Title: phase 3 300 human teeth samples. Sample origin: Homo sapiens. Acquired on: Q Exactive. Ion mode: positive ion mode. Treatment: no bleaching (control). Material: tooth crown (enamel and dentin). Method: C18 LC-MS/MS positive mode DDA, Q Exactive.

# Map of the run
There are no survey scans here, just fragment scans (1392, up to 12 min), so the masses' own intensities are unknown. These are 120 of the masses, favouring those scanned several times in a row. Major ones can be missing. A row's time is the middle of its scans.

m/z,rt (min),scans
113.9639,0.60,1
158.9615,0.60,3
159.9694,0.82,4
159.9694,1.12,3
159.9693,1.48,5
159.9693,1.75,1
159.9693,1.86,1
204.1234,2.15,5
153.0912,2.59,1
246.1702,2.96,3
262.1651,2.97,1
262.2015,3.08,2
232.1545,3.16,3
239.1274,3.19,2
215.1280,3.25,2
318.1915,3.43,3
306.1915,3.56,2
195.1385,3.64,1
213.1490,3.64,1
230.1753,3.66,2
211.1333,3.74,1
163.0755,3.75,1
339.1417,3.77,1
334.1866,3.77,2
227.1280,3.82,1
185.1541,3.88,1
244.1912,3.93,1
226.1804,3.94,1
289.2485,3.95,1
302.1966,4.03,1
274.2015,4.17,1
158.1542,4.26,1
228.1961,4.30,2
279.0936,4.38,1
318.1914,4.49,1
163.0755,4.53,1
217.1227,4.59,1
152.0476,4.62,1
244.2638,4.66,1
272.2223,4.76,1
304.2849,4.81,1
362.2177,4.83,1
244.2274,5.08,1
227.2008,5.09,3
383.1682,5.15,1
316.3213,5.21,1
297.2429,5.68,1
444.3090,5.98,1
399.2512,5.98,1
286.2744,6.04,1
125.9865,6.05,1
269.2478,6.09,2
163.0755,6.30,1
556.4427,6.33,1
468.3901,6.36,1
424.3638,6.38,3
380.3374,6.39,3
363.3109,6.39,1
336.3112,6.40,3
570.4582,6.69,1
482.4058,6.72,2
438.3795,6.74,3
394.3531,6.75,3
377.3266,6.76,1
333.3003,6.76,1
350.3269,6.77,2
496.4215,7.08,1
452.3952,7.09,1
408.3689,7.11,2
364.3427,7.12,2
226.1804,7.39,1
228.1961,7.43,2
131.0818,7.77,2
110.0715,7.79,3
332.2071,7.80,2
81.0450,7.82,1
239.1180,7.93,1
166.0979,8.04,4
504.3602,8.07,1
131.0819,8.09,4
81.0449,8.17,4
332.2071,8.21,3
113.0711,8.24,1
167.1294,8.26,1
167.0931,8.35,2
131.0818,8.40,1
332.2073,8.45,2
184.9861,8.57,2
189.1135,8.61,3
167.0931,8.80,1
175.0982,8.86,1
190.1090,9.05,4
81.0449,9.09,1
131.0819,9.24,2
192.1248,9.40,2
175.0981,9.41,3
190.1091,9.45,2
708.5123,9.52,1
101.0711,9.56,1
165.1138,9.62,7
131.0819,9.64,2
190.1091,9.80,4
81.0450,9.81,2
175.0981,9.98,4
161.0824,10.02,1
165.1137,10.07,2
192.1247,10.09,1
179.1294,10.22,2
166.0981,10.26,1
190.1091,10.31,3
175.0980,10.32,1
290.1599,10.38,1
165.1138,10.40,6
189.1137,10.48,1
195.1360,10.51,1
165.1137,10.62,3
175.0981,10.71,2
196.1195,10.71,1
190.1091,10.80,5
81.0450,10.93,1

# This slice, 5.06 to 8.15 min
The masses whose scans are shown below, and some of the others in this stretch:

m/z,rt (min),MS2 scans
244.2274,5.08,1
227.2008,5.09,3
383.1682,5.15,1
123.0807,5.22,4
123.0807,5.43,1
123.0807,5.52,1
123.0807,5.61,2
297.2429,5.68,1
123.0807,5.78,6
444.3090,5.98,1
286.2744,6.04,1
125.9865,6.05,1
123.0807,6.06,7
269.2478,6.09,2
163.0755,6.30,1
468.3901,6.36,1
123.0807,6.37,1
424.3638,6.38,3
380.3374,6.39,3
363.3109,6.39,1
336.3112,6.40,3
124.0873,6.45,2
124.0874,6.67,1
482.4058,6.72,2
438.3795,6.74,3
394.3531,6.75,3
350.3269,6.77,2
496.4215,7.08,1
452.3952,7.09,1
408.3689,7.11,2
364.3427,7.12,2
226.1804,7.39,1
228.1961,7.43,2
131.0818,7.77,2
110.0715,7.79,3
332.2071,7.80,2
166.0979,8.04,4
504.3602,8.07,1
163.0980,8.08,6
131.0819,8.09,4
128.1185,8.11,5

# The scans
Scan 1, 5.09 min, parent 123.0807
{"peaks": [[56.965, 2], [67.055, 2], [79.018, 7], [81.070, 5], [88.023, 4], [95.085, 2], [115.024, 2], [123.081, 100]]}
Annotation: Likely formula C8H10O ([M+H]+, ion C8H11O+).
Peak assignments: 123.081: precursor; 95.085: C7H11+ loss of CO; 81.070: C6H9+ loss of C2H2O; 79.018: C5H3O+ loss of C3H8; 67.055: C5H7+ loss of C3H4O

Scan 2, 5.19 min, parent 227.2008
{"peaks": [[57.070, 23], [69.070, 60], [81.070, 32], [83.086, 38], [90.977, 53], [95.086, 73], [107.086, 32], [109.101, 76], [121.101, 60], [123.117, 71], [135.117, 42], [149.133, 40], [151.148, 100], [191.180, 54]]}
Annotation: Likely formula C14H26O2 ([M+H]+, ion C14H27O2+).
Peak assignments: 191.180: C14H23+ loss of 2 H2O; 151.148: C11H19+ loss of C3H8O2; 149.133: C11H17+; 123.117: C9H15+; 121.101: C9H13+; 109.101: C8H13+; 107.086: C8H11+; 95.086: C7H11+; 83.086: C6H11+; 81.070: C6H9+; 69.070: C5H9+; 57.070: C4H9+

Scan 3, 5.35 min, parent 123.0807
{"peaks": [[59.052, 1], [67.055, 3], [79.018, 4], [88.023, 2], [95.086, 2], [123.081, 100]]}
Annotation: Likely formula C8H10O ([M+H]+, ion C8H11O+).
Chance of each structure for C8H10O [M+H]+: 2-Phenylethanol, OCCc1ccccc1 (0.43); 4-Methylbenzyl alcohol, Cc1ccc(CO)cc1 (0.10); 2-Methylbenzyl alcohol, Cc1ccccc1CO (0.05); other (0.42)
Peak assignments: 123.081: precursor; 95.086: C7H11+ loss of CO; 79.018: C5H3O+ loss of C3H8; 67.055: C5H7+ loss of C3H4O

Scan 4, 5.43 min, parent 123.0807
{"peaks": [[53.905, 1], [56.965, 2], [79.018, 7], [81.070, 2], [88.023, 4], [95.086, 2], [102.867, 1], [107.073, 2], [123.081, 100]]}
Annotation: Likely formula C8H10O ([M+H]+, ion C8H11O+).
Peak assignments: 123.081: precursor; 95.086: C7H11+ loss of CO; 81.070: C6H9+ loss of C2H2O; 79.018: C5H3O+ loss of C3H8

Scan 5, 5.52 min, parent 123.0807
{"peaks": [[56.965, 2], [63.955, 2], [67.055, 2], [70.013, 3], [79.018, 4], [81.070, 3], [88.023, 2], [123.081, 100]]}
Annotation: Likely formula C8H10O ([M+H]+, ion C8H11O+).
Peak assignments: 123.081: precursor; 81.070: C6H9+ loss of C2H2O; 79.018: C5H3O+ loss of C3H8; 67.055: C5H7+ loss of C3H4O

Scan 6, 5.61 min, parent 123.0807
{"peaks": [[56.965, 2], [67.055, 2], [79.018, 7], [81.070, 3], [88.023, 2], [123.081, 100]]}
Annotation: Likely formula C8H10O ([M+H]+, ion C8H11O+).
Peak assignments: 123.081: precursor; 81.070: C6H9+ loss of C2H2O; 79.018: C5H3O+ loss of C3H8; 67.055: C5H7+ loss of C3H4O

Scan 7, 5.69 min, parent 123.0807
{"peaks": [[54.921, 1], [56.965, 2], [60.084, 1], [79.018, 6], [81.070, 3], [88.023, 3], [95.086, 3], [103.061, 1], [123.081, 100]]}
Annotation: Likely formula C8H10O ([M+H]+, ion C8H11O+).
Peak assignments: 123.081: precursor; 95.086: C7H11+ loss of CO; 81.070: C6H9+ loss of C2H2O; 79.018: C5H3O+ loss of C3H8

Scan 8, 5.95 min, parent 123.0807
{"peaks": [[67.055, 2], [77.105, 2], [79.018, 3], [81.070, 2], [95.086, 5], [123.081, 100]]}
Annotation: Likely formula C8H10O ([M+H]+, ion C8H11O+).
Chance of each structure for C8H10O [M+H]+: bicyclo[3.1.1]hept-3-ene-1-carbaldehyde, O=CC12CC=CC(C1)C2 (0.10); 2-methylcyclohexa-2,4-diene-1-carbaldehyde, CC1=CC=CCC1C=O (0.04); 2-Phenylethanol, OCCc1ccccc1 (0.03); other (0.83)
Peak assignments: 123.081: precursor; 95.086: C7H11+ loss of CO; 81.070: C6H9+ loss of C2H2O; 79.018: C5H3O+ loss of C3H8; 67.055: C5H7+ loss of C3H4O

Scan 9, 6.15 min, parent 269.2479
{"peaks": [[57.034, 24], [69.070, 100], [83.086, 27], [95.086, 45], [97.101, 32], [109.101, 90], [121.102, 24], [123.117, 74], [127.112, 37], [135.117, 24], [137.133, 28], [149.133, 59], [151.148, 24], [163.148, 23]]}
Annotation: Likely formula C17H32O2 ([M+H]+, ion C17H33O2+).
Chance of each structure for C17H32O2 [M+H]+: CC(O)CC1C(C)(O)CCC2C(C)(C)CCCC21C (0.16); other (0.84)
Peak assignments: 151.148: C11H19+; 137.133: C10H17+; 135.117: C10H15+; 127.112: C8H15O+; 123.117: C9H15+; 121.102: C9H13+; 109.101: C8H13+; 97.101: C7H13+; 95.086: C7H11+; 83.086: C6H11+; 69.070: C5H9+; 57.034: C3H5O+

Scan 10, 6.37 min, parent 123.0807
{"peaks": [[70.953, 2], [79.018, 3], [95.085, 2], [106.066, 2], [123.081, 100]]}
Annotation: Composition C8H11O+; not identified further. May be an in-source fragment.
Peak assignments: 123.081: precursor; 95.085: C7H11+ loss of CO; 79.018: C5H3O+ loss of C3H8

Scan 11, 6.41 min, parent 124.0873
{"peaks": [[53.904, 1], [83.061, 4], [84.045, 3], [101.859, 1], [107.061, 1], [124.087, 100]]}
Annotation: Composition C6H10N3+; not identified further.
Peak assignments: 124.087: precursor; 107.061: C6H7N2+ loss of NH3; 83.061: C4H7N2+ loss of C2H3N

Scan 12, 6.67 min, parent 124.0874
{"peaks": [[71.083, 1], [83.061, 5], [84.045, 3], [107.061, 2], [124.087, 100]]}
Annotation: Composition C6H10N3+; not identified further.
Peak assignments: 124.087: precursor; 107.061: C6H7N2+ loss of NH3; 83.061: C4H7N2+ loss of C2H3N

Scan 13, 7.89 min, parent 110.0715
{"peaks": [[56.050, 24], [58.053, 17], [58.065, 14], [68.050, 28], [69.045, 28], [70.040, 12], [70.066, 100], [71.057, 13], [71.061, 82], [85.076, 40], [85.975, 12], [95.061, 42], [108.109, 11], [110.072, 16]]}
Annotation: Composition C5H8N3+; not identified further.
Peak assignments: 110.072: precursor; 71.061: C3H7N2+ loss of C2HN; 70.066: C4H8N+ loss of CN2; 69.045: C3H5N2+ loss of C2H3N; 68.050: C4H6N+ loss of CH2N2; 56.050: C3H6N+ loss of C2H2N2

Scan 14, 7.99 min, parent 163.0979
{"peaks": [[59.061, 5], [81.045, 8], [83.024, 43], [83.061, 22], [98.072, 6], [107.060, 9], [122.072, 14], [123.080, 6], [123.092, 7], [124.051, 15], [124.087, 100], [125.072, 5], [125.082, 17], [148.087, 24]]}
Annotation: Composition C8H11N4+; not identified further.
Peak assignments: 125.082: C5H9N4+ loss of C3H2; 124.087: C6H10N3+ loss of C2HN; 123.092: C7H11N2+ loss of CN2; 122.072: C6H8N3+ loss of C2H3N; 107.060: C6H7N2+ loss of C2H4N2; 98.072: C4H8N3+ loss of C4H3N; 83.061: C4H7N2+ loss of C4H4N2; 81.045: C4H5N2+ loss of C4H6N2; 59.061: C2H7N2+

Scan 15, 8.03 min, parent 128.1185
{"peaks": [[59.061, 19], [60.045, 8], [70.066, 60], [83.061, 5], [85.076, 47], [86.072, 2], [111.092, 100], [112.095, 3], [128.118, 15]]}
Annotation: Composition C6H14N3+; not identified further.
Chance of each structure for C6H13N3 [M+H]+: 2-(2-methyl-4,5-dihydroimidazol-1-yl)ethanamine, CC1=NCCN1CCN (0.10); other (0.90)
Peak assignments: 128.118: precursor; 111.092: C6H11N2+ loss of NH3; 85.076: C4H9N2+ loss of C2H5N; 83.061: C4H7N2+ loss of C2H7N; 70.066: C4H8N+ loss of C2H6N2; 59.061: C2H7N2+ loss of C4H7N

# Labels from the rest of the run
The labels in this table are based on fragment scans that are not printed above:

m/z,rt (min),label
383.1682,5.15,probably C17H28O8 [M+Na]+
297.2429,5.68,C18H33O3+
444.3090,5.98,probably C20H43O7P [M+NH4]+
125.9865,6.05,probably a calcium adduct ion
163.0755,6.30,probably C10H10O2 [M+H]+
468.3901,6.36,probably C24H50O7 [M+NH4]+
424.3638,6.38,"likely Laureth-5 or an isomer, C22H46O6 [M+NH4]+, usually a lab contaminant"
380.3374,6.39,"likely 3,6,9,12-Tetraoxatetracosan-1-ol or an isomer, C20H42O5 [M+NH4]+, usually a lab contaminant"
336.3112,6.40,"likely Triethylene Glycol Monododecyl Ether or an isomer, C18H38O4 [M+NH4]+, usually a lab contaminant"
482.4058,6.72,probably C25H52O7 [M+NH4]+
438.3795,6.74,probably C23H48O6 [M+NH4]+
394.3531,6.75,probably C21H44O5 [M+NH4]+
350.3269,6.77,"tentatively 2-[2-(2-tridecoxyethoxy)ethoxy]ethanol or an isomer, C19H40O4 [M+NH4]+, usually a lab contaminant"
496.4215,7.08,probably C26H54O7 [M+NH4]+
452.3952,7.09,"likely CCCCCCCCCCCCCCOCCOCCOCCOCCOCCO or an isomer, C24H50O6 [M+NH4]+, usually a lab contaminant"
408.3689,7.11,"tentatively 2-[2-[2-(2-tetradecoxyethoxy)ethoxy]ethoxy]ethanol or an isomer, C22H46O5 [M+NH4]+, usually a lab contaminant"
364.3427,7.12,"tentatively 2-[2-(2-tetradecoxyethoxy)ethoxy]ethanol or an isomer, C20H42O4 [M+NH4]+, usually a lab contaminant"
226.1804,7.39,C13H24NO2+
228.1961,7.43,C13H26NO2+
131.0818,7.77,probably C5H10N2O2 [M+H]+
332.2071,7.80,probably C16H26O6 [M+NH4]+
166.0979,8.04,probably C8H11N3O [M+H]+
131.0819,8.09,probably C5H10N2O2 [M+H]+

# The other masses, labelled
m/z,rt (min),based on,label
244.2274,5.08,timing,probably [M+NH4]+ of the molecule that gives 227.2008 (C14H26O2)
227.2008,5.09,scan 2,probably C14H26O2 [M+H]+
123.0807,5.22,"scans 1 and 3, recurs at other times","probably C8H10O [M+H]+ (perhaps background, or a peak's tail)"
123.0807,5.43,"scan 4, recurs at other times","probably C8H10O [M+H]+ (perhaps background, or a peak's tail)"
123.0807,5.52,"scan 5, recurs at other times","probably C8H10O [M+H]+ (perhaps background, or a peak's tail)"
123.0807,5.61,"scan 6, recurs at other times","probably C8H10O [M+H]+ (perhaps background, or a peak's tail)"
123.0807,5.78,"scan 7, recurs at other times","probably C8H10O [M+H]+ (perhaps background, or a peak's tail)"
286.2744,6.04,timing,probably [M+NH4]+ of the molecule that gives 269.2478 (C17H32O2)
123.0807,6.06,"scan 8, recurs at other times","probably C8H10O [M+H]+ (perhaps background, or a peak's tail)"
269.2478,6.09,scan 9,probably C17H32O2 [M+H]+
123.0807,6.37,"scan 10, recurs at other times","C8H11O+ (perhaps background, or a peak's tail)"
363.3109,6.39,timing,"probably [M+H]+ of the molecule that gives 380.3374 (likely 3,6,9,12-Tetraoxatetracosan-1-ol or an isomer), usually a lab contaminant"
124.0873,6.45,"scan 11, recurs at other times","C6H10N3+ (perhaps background, or a peak's tail)"
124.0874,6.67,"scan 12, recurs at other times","C6H10N3+ (perhaps background, or a peak's tail)"
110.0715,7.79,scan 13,C5H8N3+
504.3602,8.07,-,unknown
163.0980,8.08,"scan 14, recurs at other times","C8H11N4+ (perhaps background, or a peak's tail)"
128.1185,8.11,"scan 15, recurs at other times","C6H14N3+ (perhaps background, or a peak's tail)"

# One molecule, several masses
- At 5.09 min, 2 masses probably come from one molecule, C14H26O2: 227.2008 [M+H]+ and 244.2274 [M+NH4]+.
- At 6.09 min, 2 masses probably come from one molecule, C17H32O2: 269.2478 [M+H]+ and 286.2744 [M+NH4]+.
- At 6.39 min, 2 masses probably come from one molecule, likely 3,6,9,12-Tetraoxatetracosan-1-ol or an isomer (C20H42O5), usually a lab contaminant: 380.3374 [M+NH4]+ and 363.3109 [M+H]+.